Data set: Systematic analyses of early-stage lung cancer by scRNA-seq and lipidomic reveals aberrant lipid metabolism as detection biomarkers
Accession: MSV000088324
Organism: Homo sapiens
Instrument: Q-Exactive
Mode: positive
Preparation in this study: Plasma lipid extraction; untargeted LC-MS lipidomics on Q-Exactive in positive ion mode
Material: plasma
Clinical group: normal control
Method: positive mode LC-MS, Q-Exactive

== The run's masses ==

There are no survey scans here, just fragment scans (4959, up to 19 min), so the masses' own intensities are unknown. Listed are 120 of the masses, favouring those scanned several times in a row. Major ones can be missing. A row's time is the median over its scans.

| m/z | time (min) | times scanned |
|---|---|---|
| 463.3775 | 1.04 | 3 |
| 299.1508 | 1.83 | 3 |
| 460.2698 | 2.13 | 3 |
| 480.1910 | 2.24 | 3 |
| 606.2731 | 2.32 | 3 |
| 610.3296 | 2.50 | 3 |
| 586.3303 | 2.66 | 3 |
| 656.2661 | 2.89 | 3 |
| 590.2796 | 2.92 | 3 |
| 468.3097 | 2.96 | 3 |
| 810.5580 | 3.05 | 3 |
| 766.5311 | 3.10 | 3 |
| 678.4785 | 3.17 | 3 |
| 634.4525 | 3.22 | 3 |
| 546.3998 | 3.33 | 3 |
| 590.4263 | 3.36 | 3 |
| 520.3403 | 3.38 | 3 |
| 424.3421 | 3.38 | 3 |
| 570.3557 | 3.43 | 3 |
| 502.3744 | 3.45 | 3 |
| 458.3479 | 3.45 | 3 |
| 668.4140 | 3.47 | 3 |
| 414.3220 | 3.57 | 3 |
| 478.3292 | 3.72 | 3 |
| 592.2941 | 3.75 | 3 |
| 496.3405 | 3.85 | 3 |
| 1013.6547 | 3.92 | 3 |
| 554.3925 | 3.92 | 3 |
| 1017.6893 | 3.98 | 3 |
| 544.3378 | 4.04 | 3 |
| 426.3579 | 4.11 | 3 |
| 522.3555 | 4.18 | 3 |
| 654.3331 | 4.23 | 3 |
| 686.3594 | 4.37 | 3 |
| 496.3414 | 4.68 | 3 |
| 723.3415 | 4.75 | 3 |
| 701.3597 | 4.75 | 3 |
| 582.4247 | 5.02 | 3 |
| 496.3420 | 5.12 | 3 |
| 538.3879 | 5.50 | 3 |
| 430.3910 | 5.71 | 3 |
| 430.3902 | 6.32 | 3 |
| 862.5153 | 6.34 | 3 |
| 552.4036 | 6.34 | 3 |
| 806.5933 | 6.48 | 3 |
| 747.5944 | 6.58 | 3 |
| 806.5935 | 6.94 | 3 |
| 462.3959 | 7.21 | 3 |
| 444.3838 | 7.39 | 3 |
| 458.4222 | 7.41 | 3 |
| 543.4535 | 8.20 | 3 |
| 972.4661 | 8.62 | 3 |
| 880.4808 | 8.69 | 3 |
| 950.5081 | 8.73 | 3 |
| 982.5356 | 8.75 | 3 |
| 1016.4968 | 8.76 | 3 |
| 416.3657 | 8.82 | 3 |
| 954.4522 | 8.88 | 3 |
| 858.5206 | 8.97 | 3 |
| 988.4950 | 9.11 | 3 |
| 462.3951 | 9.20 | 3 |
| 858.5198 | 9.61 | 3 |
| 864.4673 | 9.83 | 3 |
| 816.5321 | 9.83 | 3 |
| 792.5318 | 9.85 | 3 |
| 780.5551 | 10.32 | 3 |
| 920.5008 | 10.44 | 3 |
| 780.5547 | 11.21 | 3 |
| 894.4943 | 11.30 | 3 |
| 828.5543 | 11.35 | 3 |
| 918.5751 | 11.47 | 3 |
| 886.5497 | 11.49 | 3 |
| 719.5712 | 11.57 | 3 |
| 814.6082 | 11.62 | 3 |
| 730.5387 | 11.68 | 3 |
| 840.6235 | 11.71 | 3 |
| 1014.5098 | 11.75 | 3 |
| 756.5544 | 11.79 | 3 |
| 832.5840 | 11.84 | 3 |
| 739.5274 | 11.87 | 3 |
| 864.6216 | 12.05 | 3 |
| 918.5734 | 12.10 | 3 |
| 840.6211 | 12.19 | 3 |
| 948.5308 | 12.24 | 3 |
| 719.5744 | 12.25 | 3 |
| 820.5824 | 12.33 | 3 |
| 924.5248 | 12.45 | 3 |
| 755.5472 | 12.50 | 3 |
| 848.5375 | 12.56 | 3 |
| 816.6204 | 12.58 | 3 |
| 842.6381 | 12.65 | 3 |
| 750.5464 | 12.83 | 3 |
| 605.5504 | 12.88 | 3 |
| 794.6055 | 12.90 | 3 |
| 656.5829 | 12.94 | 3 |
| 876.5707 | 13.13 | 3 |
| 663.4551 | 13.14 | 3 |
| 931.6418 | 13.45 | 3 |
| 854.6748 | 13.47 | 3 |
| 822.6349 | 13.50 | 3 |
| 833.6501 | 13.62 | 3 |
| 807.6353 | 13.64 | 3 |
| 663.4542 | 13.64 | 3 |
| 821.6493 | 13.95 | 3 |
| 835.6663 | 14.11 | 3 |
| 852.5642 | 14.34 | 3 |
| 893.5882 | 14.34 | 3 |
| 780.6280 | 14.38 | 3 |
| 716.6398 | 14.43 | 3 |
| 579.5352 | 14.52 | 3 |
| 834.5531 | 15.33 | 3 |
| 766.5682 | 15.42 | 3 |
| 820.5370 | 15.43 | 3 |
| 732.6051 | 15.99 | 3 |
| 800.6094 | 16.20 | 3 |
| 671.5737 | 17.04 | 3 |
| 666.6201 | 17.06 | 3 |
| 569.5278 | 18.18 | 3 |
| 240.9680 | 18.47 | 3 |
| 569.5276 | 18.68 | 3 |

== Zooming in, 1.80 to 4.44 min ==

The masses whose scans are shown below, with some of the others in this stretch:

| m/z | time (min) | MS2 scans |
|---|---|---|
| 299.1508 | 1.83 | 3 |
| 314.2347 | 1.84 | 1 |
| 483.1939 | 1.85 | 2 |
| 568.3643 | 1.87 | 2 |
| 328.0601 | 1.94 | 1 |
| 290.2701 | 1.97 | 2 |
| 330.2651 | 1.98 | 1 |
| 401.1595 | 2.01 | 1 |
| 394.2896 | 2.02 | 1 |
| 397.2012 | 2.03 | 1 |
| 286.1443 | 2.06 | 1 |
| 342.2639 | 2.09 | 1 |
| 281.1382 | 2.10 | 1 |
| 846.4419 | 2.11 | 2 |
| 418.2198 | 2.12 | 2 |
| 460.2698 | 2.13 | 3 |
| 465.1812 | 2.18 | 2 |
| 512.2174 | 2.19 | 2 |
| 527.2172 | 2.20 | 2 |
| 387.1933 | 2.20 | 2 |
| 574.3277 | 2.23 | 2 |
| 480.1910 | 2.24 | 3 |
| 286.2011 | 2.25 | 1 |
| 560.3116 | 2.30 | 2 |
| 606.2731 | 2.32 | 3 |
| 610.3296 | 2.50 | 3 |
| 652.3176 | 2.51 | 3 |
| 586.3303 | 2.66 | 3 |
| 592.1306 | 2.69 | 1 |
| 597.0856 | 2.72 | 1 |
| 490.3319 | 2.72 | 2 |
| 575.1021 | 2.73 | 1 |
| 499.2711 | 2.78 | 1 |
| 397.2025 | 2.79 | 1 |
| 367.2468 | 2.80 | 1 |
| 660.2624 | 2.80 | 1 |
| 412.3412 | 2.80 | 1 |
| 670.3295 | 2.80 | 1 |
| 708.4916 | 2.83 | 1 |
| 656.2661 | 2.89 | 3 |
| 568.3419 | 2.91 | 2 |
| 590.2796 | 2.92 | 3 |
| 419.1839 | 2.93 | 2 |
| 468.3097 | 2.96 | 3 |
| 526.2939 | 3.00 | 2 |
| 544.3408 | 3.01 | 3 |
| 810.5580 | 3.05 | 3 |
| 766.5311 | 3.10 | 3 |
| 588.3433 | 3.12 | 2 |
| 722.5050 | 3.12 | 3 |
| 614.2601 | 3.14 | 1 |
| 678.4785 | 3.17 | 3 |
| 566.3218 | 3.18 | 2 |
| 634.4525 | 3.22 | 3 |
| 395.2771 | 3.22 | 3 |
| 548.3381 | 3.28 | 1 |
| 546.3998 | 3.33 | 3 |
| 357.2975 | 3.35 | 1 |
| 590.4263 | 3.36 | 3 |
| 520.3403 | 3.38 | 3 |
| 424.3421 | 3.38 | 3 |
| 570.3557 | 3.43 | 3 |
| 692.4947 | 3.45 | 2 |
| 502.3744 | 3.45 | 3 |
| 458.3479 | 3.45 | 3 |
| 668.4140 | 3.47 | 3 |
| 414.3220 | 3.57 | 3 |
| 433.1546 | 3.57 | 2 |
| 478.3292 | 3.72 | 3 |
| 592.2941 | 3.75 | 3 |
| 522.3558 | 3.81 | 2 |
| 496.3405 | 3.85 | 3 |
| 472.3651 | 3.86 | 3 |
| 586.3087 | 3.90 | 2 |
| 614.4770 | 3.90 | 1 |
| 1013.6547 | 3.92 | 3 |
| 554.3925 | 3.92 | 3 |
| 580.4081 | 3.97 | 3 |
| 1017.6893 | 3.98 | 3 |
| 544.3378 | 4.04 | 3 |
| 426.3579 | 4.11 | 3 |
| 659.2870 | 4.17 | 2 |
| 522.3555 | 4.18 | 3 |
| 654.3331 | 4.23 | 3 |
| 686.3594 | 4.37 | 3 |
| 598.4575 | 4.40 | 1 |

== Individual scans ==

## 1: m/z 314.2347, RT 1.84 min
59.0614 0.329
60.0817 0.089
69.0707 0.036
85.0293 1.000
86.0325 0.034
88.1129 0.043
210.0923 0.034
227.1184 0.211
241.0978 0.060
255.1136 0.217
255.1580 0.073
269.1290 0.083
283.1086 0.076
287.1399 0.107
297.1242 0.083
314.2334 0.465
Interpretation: Fragments are those of a acylcarnitine. Mass fits CAR 10:1, C17H31NO4, as [M+H]+.
Assigned peaks: 60.0817 = C3H10N+; 85.0293 = C4H5O2+; 88.1129 = C5H14N+; 314.2334 = C17H32NO4+ (precursor)

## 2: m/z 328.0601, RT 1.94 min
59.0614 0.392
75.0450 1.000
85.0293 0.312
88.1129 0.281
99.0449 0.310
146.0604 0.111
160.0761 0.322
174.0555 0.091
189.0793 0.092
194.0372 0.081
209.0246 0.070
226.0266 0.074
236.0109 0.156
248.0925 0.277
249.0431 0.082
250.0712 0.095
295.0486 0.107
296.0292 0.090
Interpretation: Reads as metal adduct ion.

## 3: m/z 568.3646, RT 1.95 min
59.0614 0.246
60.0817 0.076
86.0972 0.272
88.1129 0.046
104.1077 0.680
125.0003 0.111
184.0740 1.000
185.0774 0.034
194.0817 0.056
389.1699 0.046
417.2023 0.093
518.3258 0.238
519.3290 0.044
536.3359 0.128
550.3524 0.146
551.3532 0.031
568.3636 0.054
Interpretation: C27H55NO9P+; most likely C27H54NO9P as [M+H]+. No structure assigned. Likely class: Glycerophospholipids.
Assigned peaks: 60.0817 = C3H10N+; 86.0972 = C5H12N+; 88.1129 = C5H14N+; 104.1077 = C5H14NO+; 125.0003 = C2H6O4P+; 184.0740 = C5H15NO4P+; 194.0817 = C10H12NO3+; 518.3258 = C26H49NO7P+; 536.3359 = C26H51NO8P+ (loss of CH4O); 550.3524 = C27H53NO8P+ (loss of H2O); 568.3636 = C27H55NO9P+ (precursor)
Ranked candidates for C27H54NO9P [M+H]+: COC(=O)CCCCCCCCCCCCCCCCC(=O)OCC(O)COP(=O)([O-])OCC[N+](C)(C)C (in silico) 14%; none of these 86%

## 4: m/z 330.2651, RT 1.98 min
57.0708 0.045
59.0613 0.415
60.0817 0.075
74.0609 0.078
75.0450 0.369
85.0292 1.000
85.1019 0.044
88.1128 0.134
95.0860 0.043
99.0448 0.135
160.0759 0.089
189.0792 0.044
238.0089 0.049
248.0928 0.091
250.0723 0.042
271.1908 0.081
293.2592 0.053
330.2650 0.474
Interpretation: Level 3: CAR 11:0 | C18H35NO4 | [M+H]+.
Assigned peaks: 57.0708 = C4H9+; 60.0817 = C3H10N+; 74.0609 = C3H8NO+; 75.0450 = C3H7O2+; 85.0292 = C4H5O2+; 85.1019 = C6H13+; 88.1128 = C5H14N+; 95.0860 = C7H11+; 99.0448 = C5H7O2+; 271.1908 = C15H27O4+ (loss of C3H9N); 330.2650 = C18H36NO4+ (precursor)

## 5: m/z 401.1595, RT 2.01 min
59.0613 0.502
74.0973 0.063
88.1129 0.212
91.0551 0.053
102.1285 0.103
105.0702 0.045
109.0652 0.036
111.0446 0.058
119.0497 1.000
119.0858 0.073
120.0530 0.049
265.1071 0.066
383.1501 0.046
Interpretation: C22H25O7+; most likely C22H24O7 as [M+H]+. No structure assigned. Likely class: Benzene and substituted derivatives.
Assigned peaks: 91.0551 = C7H7+; 105.0702 = C8H9+; 111.0446 = C6H7O2+; 119.0497 = C8H7O+; 119.0858 = C9H11+; 265.1071 = C14H17O5+ (loss of C8H8O2); 383.1501 = C22H23O6+ (loss of H2O)
Ranked candidates for C22H24O7 [M+H]+: Cc1ccc(C(=O)OCC2OC(O)C(C)(O)C2OC(=O)c2ccc(C)cc2)cc1 28%; none of these 72%

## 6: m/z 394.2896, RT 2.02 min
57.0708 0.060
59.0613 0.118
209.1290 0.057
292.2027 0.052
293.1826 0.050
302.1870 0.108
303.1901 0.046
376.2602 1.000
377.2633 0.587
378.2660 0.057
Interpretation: Best ion formula, uncertain: C21H37N4O3+. The selected precursor is its M+1 isotope peak.

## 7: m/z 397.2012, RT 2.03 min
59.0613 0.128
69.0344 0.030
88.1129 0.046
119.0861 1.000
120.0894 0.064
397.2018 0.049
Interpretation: Composition C24H29O5+; not identified further.
Assigned peaks: 119.0861 = C9H11+; 397.2018 = C24H29O5+ (precursor)
Ranked candidates for C24H30O6 [M+H-H2O]+: Dimethyldibenzylidene sorbitol, Cc1ccc(C2OC3COC(c4ccc(C)c(C)c4)OC3C(C(O)CO)O2)cc1C 21%; Cc1ccc(C)c(C2OC3COC(c4cc(C)ccc4C)OC3C(C(O)CO)O2)c1 7%; none of these 72%

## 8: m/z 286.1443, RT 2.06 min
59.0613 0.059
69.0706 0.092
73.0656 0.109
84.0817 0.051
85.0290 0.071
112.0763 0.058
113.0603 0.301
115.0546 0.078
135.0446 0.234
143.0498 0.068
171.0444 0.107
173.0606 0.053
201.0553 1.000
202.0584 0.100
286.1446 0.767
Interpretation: [M+H]+ of C17H19NO3. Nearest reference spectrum Piperine, O=C(C=CC=Cc1ccc2c(c1)OCO2)N1CCCCC1; the fit is partial, so an isomer is as likely. (Alkaloids and derivatives).
Assigned peaks: 69.0706 = C5H9+; 84.0817 = C5H10N+; 112.0763 = C6H10NO+ (loss of C11H10O2); 115.0546 = C9H7+ (loss of C8H13NO3); 135.0446 = C8H7O2+ (loss of C9H13NO); 143.0498 = C10H7O+ (loss of C7H13NO2); 171.0444 = C11H7O2+ (loss of C6H13NO); 173.0606 = C11H9O2+ (loss of C6H11NO); 201.0553 = C12H9O3+ (loss of C5H11N); 286.1446 = C17H20NO3+ (precursor)

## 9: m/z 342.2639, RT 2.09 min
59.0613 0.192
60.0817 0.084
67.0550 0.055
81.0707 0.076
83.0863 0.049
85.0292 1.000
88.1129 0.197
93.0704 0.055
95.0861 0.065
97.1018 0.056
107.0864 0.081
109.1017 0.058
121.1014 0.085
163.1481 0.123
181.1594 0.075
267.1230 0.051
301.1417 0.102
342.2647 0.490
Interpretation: Lipid: CAR 12:1 (C19H35NO4, [M+H]+).
Assigned peaks: 60.0817 = C3H10N+; 67.0550 = C5H7+; 81.0707 = C6H9+; 83.0863 = C6H11+; 85.0292 = C4H5O2+; 88.1129 = C5H14N+; 93.0704 = C7H9+; 95.0861 = C7H11+; 97.1018 = C7H13+; 107.0864 = C8H11+; 109.1017 = C8H13+; 121.1014 = C9H13+; 163.1481 = C12H19+ (loss of C7H17NO4); 181.1594 = C12H21O+ (loss of C7H15NO3); 342.2647 = C19H36NO4+ (precursor)

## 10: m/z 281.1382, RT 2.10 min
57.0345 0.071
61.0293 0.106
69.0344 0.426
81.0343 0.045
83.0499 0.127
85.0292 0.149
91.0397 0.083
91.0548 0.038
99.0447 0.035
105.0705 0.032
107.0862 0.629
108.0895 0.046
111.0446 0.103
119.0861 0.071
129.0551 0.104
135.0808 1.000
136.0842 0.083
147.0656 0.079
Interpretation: Composition C15H21O5+; not identified further.
Assigned peaks: 57.0345 = C3H5O+; 61.0293 = C2H5O2+; 69.0344 = C4H5O+; 81.0343 = C5H5O+; 83.0499 = C5H7O+ (loss of C10H14O4); 85.0292 = C4H5O2+ (loss of C11H16O3); 91.0397 = C3H7O3+ (loss of C12H14O2); 107.0862 = C8H11+ (loss of C7H10O5); 111.0446 = C6H7O2+ (loss of C9H14O3); 119.0861 = C9H11+ (loss of C6H10O5); 129.0551 = C6H9O3+ (loss of C9H12O2); 135.0808 = C9H11O+ (loss of C6H10O4); 147.0656 = C6H11O4+ (loss of C9H10O)
Ranked candidates for C15H22O6 [M+H-H2O]+: Cc1ccc(C2OC(CO)C(O)C(C(O)CO)O2)cc1C 27%; Cc1ccc(C2OCC(O)C(C(O)C(O)CO)O2)cc1C 9%; Cc1ccc(C2OCC(O)C(C(O)C(O)CO)O2)c(C)c1 7%; none of these 57%

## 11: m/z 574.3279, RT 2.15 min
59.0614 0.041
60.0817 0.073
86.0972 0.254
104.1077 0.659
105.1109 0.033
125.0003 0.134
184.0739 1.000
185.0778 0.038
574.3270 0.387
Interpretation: Composition C26H54ClNO8P+; not identified further. Likely class: Glycerophospholipids.
Assigned peaks: 60.0817 = C3H10N+; 86.0972 = C5H12N+; 104.1077 = C5H14NO+; 574.3270 = C26H54ClNO8P+ (precursor)
Ranked candidates for C26H54ClNO8P [M]+: CCCCCCCCC(O)C(Cl)CCCCCCCC(=O)OC(CO)CO[P+]([O-])(O)OCC[N+](C)(C)C 14%; none of these 86%

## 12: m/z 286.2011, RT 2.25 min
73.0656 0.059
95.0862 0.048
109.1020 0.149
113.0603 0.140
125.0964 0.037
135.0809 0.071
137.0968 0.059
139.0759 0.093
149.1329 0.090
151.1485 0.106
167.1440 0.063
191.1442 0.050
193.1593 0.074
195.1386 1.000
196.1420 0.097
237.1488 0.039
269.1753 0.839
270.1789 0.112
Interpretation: C15H28NO4+; most likely C15H24O4 as [M+NH4]+. No structure assigned.
Assigned peaks: 73.0656 = C4H9O+; 95.0862 = C7H11+ (loss of C8H17NO4); 109.1020 = C8H13+ (loss of C7H15NO4); 113.0603 = C6H9O2+ (loss of C9H19NO2); 135.0809 = C9H11O+; 137.0968 = C9H13O+ (loss of C6H15NO3); 139.0759 = C8H11O2+ (loss of C7H17NO2); 149.1329 = C11H17+ (loss of C4H11NO4); 151.1485 = C11H19+ (loss of C4H9NO4); 167.1440 = C11H19O+ (loss of C4H9NO3); 191.1442 = C13H19O+; 193.1593 = C13H21O+ (loss of C2H7NO3); 195.1386 = C12H19O2+ (loss of C3H9NO2); 269.1753 = C15H25O4+ (loss of NH3)

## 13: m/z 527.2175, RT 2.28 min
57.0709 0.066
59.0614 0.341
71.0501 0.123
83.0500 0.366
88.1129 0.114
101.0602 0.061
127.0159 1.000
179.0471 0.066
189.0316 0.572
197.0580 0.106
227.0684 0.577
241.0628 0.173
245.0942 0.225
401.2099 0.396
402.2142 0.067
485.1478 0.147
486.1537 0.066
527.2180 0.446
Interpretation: C22H41O10P2+; most likely C22H40O10P2 as [M+H]+. No structure assigned.
Assigned peaks: 57.0709 = C4H9+; 71.0501 = C4H7O+; 83.0500 = C5H7O+; 101.0602 = C5H9O2+; 127.0159 = C2H8O4P+; 179.0471 = C6H12O4P+; 189.0316 = C7H10O4P+; 197.0580 = C6H14O5P+; 227.0684 = C7H16O6P+; 241.0628 = C11H14O4P+; 245.0942 = C11H18O4P+; 401.2099 = C20H34O6P+ (loss of C2H7O4P); 527.2180 = C22H41O10P2+ (precursor)
Ranked candidates for C22H40O10P2 [M+H]+: COP(=O)(OC)OCC(CO)(CO)COP(=O)(OC)Oc1ccc(C(C)(C)C)cc1C(C)(C)C (in silico) 13%; COP(=O)(OC)OCC(CO)(CO)COP(=O)(OC)Oc1c(C(C)(C)C)cccc1C(C)(C)C (in silico) 4%; none of these 83%

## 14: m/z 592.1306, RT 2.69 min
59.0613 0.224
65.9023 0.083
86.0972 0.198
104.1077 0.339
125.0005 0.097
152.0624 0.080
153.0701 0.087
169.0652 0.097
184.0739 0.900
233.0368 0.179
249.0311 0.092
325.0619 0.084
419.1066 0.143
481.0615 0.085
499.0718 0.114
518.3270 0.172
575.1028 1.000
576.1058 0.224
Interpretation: Ranked ion formulas (unconfirmed): C20H27N5O14P+ 0.16. Low-mass fragments fit 104.1077 C5H14NO+, 86.0972 C5H12N+, 59.0613 C2H7N2+. Often a marker: 104.1077 (choline); isomers are possible.

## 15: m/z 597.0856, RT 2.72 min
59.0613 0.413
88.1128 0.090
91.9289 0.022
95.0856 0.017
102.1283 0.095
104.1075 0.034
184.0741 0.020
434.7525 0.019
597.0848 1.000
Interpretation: Low-mass fragments fit 104.1075 C5H14NO+, 102.1283 C6H16N+, 88.1128 C5H14N+, 59.0613 C2H7N2+.

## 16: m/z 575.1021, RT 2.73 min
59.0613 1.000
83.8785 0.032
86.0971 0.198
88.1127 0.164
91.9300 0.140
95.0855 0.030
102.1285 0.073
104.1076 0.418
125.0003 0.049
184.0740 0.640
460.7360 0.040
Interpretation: Low-mass fragments fit 104.1076 C5H14NO+, 102.1285 C6H16N+, 88.1127 C5H14N+, 86.0971 C5H12N+, 59.0613 C2H7N2+. Often a marker: 104.1076 (choline); isomers are possible.

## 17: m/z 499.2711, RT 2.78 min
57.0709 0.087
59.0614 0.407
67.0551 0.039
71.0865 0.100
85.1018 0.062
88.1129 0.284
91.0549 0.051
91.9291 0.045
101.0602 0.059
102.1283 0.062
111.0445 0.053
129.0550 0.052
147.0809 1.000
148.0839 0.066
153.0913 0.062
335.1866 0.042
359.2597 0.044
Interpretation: Best ion formula, uncertain: C29H39O7+. This ion alone may not settle the call.
Assigned peaks: 57.0709 = C4H9+; 71.0865 = C5H11+; 85.1018 = C6H13+; 91.0549 = C7H7+; 101.0602 = C5H9O2+; 111.0445 = C6H7O2+; 129.0550 = C6H9O3+; 147.0809 = C10H11O+; 153.0913 = C9H13O2+; 335.1866 = C19H27O5+ (loss of C10H12O2); 359.2597 = C23H35O3+ (loss of C6H4O4)

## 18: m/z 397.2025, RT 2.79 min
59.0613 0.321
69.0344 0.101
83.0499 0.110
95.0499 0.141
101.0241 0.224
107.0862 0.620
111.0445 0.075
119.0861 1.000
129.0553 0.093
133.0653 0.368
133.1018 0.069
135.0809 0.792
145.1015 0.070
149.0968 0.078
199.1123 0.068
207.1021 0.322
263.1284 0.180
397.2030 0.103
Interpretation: C24H29O5+; most likely C24H28O5 as [M+H]+. No structure assigned.
Assigned peaks: 69.0344 = C4H5O+; 83.0499 = C5H7O+; 95.0499 = C6H7O+; 101.0241 = C4H5O3+; 107.0862 = C8H11+; 111.0445 = C6H7O2+; 119.0861 = C9H11+; 129.0553 = C6H9O3+; 133.0653 = C9H9O+; 133.1018 = C10H13+; 135.0809 = C9H11O+; 145.1015 = C11H13+; 149.0968 = C10H13O+; 199.1123 = C14H15O+ (loss of C10H14O4); 207.1021 = C12H15O3+ (loss of C12H14O2); 263.1284 = C15H19O4+ (loss of C9H10O); 397.2030 = C24H29O5+ (precursor)

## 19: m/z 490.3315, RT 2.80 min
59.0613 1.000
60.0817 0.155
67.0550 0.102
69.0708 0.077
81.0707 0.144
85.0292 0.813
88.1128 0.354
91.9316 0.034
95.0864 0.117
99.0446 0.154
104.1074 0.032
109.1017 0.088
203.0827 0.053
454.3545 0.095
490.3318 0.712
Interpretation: Low-mass fragments fit 109.1017 C8H13+, 95.0864 C7H11+, 88.1128 C5H14N+, 85.0292 C4H5O2+, 81.0707 C6H9+, 69.0708 C5H9+, 67.0550 C5H7+, 60.0817 C3H10N+, 59.0613 C2H7N2+. Often a marker: 85.0292 (the acylcarnitine marker); isomers are possible.

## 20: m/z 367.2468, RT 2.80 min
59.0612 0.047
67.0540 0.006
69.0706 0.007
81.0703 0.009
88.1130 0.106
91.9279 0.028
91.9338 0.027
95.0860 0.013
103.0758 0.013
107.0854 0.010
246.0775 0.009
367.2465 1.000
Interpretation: Composition C19H36NaO5+; not identified further. This ion alone may not settle the call.

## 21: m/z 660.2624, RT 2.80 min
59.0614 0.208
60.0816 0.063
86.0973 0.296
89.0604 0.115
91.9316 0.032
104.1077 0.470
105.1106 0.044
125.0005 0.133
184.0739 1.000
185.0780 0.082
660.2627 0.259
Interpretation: Low-mass fragments fit 104.1077 C5H14NO+, 89.0604 C4H9O2+, 86.0973 C5H12N+, 60.0816 C3H10N+, 59.0614 C2H7N2+. Often a marker: 104.1077 (choline); isomers are possible.

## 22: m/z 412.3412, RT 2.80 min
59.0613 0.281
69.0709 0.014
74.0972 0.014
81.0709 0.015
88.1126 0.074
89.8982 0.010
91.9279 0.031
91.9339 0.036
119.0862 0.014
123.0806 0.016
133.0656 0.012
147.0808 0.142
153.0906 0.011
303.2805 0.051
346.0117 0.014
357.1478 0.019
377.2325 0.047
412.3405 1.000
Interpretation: Best ion formula, uncertain: C22H47NNaO4+. This ion alone may not settle the call.

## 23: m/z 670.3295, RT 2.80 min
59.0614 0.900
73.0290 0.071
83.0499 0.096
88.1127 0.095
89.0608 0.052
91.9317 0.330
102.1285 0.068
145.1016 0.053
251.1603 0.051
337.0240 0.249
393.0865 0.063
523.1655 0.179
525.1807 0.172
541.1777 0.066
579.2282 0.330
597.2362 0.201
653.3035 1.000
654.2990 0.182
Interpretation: Precursor loses NH3 to 653.3035. Low-mass fragments fit 102.1285 C6H16N+, 89.0608 C4H9O2+, 88.1127 C5H14N+, 73.0290 C3H5O2+, 59.0614 C2H7N2+.

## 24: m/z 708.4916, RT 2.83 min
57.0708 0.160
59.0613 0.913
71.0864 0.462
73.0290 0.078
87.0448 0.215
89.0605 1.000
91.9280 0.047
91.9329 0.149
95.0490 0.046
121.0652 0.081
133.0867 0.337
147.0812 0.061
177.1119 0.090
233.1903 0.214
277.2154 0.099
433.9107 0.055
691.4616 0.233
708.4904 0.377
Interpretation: Best ion formula, uncertain: C36H70NO12+.
Assigned peaks: 57.0708 = C4H9+; 71.0864 = C5H11+; 73.0290 = C3H5O2+; 87.0448 = C4H7O2+; 89.0605 = C4H9O2+; 95.0490 = C6H7O+; 121.0652 = C8H9O+; 133.0867 = C6H13O3+; 147.0812 = C10H11O+; 177.1119 = C8H17O4+; 233.1903 = C16H25O+; 691.4616 = C36H67O12+ (loss of NH3); 708.4904 = C36H70NO12+ (precursor)
Ranked candidates for C36H66O12 [M+NH4]+: Octoxynol-11, CC(C)(C)CC(C)(C)c1ccc(OCCOCCOCCOCCOCCOCCOCCOCCOCCOCCOCCO)cc1 44%; CCCCCCCCc1ccc(OCCOCCOCCOCCOCCOCCOCCOCCOCCOCCOCCO)cc1 4%; none of these 52%

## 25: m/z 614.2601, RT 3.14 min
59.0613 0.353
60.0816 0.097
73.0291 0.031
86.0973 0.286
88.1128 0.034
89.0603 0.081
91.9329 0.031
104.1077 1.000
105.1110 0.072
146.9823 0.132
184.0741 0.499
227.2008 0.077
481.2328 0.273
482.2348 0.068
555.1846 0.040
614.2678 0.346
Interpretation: Low-mass fragments fit 104.1077 C5H14NO+, 89.0603 C4H9O2+, 86.0973 C5H12N+, 60.0816 C3H10N+, 59.0613 C2H7N2+. Often a marker: 104.1077 (choline); isomers are possible.

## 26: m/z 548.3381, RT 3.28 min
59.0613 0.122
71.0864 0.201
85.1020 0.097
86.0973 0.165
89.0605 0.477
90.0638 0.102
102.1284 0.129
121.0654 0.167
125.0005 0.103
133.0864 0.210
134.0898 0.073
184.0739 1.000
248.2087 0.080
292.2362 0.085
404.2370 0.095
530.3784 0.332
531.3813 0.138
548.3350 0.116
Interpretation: Best ion formula, uncertain: C27H51NO8P+. This scan alone may not settle the call.
Assigned peaks: 71.0864 = C5H11+; 85.1020 = C6H13+; 86.0973 = C5H12N+; 102.1284 = C6H16N+; 121.0654 = C8H9O+; 125.0005 = C2H6O4P+; 184.0739 = C5H15NO4P+; 548.3350 = C27H51NO8P+ (precursor)

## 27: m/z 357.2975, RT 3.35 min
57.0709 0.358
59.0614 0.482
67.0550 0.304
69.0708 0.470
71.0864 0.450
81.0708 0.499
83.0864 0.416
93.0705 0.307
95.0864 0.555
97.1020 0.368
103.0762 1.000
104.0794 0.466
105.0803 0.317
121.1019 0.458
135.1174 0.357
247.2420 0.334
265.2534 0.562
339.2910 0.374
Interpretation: Best ion formula, uncertain: C21H41O4+. This scan alone may not settle the call.
Assigned peaks: 57.0709 = C4H9+; 67.0550 = C5H7+; 69.0708 = C5H9+; 71.0864 = C5H11+; 81.0708 = C6H9+; 83.0864 = C6H11+; 93.0705 = C7H9+; 95.0864 = C7H11+; 97.1020 = C7H13+; 103.0762 = C5H11O2+; 121.1019 = C9H13+; 135.1174 = C10H15+; 247.2420 = C18H31+; 265.2534 = C18H33O+ (loss of C3H8O3); 339.2910 = C21H39O3+ (loss of H2O)

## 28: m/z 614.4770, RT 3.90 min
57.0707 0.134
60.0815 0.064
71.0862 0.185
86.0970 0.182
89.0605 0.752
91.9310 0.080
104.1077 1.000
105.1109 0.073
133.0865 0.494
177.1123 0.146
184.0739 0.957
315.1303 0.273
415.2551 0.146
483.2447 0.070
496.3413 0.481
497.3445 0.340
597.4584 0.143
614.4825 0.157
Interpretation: Low-mass fragments fit 104.1077 C5H14NO+, 89.0605 C4H9O2+, 86.0970 C5H12N+, 71.0862 C5H11+, 60.0815 C3H10N+, 57.0707 C4H9+. Often a marker: 104.1077 (choline), 89.0605 (polyethylene glycol unit); isomers are possible.

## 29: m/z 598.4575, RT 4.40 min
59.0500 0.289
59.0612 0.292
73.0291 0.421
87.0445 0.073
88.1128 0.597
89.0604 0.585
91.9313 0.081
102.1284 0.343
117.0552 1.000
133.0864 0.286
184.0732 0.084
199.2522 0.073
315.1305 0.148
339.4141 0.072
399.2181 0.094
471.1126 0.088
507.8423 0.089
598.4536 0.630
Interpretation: Best ion formula, uncertain: C30H64NO10+.
Assigned peaks: 59.0500 = C3H7O+; 73.0291 = C3H5O2+; 87.0445 = C4H7O2+; 89.0604 = C4H9O2+; 117.0552 = C5H9O3+; 133.0864 = C6H13O3+; 315.1305 = C11H23O10+; 598.4536 = C30H64NO10+ (precursor)

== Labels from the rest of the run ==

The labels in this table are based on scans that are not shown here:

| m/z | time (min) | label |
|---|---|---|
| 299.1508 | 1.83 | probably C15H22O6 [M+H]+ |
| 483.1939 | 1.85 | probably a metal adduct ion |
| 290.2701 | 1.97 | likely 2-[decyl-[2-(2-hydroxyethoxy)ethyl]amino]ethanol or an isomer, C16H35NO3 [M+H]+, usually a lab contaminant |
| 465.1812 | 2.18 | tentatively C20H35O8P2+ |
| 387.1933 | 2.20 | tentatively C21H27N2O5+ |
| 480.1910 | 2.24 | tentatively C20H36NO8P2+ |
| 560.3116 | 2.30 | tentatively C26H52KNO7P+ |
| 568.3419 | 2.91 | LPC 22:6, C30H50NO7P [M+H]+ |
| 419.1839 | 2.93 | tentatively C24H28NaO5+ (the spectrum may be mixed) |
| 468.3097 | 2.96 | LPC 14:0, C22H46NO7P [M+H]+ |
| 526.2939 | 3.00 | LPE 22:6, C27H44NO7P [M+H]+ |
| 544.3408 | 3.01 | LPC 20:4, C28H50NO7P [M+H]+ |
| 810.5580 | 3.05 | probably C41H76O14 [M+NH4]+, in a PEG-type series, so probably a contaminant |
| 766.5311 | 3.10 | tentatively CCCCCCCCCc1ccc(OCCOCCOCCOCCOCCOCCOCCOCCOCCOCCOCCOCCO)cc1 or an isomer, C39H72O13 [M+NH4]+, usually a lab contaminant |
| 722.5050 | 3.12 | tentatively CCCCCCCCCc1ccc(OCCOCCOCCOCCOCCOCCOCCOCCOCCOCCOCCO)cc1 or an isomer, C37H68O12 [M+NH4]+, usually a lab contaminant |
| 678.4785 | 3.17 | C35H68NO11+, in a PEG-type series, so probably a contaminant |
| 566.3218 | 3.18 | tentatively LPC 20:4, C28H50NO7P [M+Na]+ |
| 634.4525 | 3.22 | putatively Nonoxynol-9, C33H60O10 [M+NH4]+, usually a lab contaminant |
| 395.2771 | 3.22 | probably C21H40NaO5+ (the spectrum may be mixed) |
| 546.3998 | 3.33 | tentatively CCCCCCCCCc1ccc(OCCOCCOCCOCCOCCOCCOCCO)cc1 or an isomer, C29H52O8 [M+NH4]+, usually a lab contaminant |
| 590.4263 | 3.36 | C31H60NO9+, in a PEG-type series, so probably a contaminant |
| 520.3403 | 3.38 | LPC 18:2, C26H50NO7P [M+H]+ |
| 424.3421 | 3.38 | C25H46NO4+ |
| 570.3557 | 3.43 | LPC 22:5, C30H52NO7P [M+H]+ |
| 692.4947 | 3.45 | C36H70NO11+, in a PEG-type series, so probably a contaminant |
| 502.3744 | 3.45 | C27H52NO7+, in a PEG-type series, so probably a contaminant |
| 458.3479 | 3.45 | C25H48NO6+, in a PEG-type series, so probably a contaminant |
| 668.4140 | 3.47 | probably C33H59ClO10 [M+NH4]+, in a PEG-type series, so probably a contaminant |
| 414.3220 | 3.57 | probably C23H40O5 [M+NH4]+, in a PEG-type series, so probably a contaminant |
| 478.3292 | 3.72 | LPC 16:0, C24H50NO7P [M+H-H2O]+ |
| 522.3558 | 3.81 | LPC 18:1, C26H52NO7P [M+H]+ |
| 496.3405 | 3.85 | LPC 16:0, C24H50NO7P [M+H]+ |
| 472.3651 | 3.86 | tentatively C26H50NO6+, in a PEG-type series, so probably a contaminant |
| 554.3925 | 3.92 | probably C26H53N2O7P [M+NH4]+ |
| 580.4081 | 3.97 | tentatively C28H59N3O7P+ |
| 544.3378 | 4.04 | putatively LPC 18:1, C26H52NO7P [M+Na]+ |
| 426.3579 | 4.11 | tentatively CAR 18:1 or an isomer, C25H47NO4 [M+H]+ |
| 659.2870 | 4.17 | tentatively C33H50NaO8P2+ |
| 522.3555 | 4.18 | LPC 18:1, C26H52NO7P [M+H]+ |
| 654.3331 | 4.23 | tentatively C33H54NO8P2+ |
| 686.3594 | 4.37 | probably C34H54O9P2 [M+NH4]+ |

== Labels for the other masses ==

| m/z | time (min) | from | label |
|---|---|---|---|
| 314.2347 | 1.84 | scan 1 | CAR 10:1, C17H31NO4 [M+H]+ |
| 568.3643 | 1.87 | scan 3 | probably C27H54NO9P [M+H]+ |
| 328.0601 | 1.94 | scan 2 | probably a metal adduct ion |
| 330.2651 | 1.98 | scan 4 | CAR 11:0, C18H35NO4 [M+H]+ |
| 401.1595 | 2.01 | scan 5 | probably C22H24O7 [M+H]+ |
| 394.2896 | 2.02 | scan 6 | perhaps an isotope peak of C21H37N4O3+ |
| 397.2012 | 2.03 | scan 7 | C24H29O5+ |
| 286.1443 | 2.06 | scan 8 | tentatively Piperine or an isomer, C17H19NO3 [M+H]+ |
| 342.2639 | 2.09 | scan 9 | CAR 12:1, C19H35NO4 [M+H]+ |
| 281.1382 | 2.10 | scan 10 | C15H21O5+ |
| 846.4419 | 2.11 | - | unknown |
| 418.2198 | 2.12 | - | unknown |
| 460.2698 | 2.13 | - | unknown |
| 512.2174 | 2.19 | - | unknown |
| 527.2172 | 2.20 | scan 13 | probably C22H40O10P2 [M+H]+ |
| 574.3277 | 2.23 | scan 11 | C26H54ClNO8P+ |
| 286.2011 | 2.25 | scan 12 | probably C15H24O4 [M+NH4]+ |
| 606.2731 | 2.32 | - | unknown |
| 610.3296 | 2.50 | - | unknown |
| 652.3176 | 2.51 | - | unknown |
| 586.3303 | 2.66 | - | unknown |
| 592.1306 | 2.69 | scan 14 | unknown |
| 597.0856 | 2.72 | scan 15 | unknown |
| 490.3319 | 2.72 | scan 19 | unknown |
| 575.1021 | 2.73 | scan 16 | unknown |
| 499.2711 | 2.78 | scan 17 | tentatively C29H39O7+ |
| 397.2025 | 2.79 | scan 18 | probably C24H28O5 [M+H]+ |
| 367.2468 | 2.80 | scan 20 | probably C19H36NaO5+ |
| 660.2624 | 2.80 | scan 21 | unknown |
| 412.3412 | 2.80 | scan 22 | tentatively C22H47NNaO4+ |
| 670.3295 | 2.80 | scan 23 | unknown |
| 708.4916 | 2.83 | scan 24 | tentatively C36H70NO12+ |
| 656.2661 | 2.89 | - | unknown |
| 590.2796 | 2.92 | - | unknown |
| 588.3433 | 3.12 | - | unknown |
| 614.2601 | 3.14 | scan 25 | unknown |
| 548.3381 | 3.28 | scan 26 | tentatively C27H51NO8P+ |
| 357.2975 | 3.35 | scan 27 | tentatively C21H41O4+ |
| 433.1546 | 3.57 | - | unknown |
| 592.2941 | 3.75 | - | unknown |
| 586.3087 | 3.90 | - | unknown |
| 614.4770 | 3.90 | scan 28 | unknown |
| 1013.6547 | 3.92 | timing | probably [2M+Na]+ of the molecule that gives 496.3405 (LPC 16:0) |
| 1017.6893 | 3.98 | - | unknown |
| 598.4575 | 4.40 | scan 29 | tentatively C30H64NO10+ |

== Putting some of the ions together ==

- At 3.85 min, 2 masses probably come from one molecule, LPC 16:0 (C24H50NO7P): 496.3405 [M+H]+ and 1013.6547 [2M+Na]+.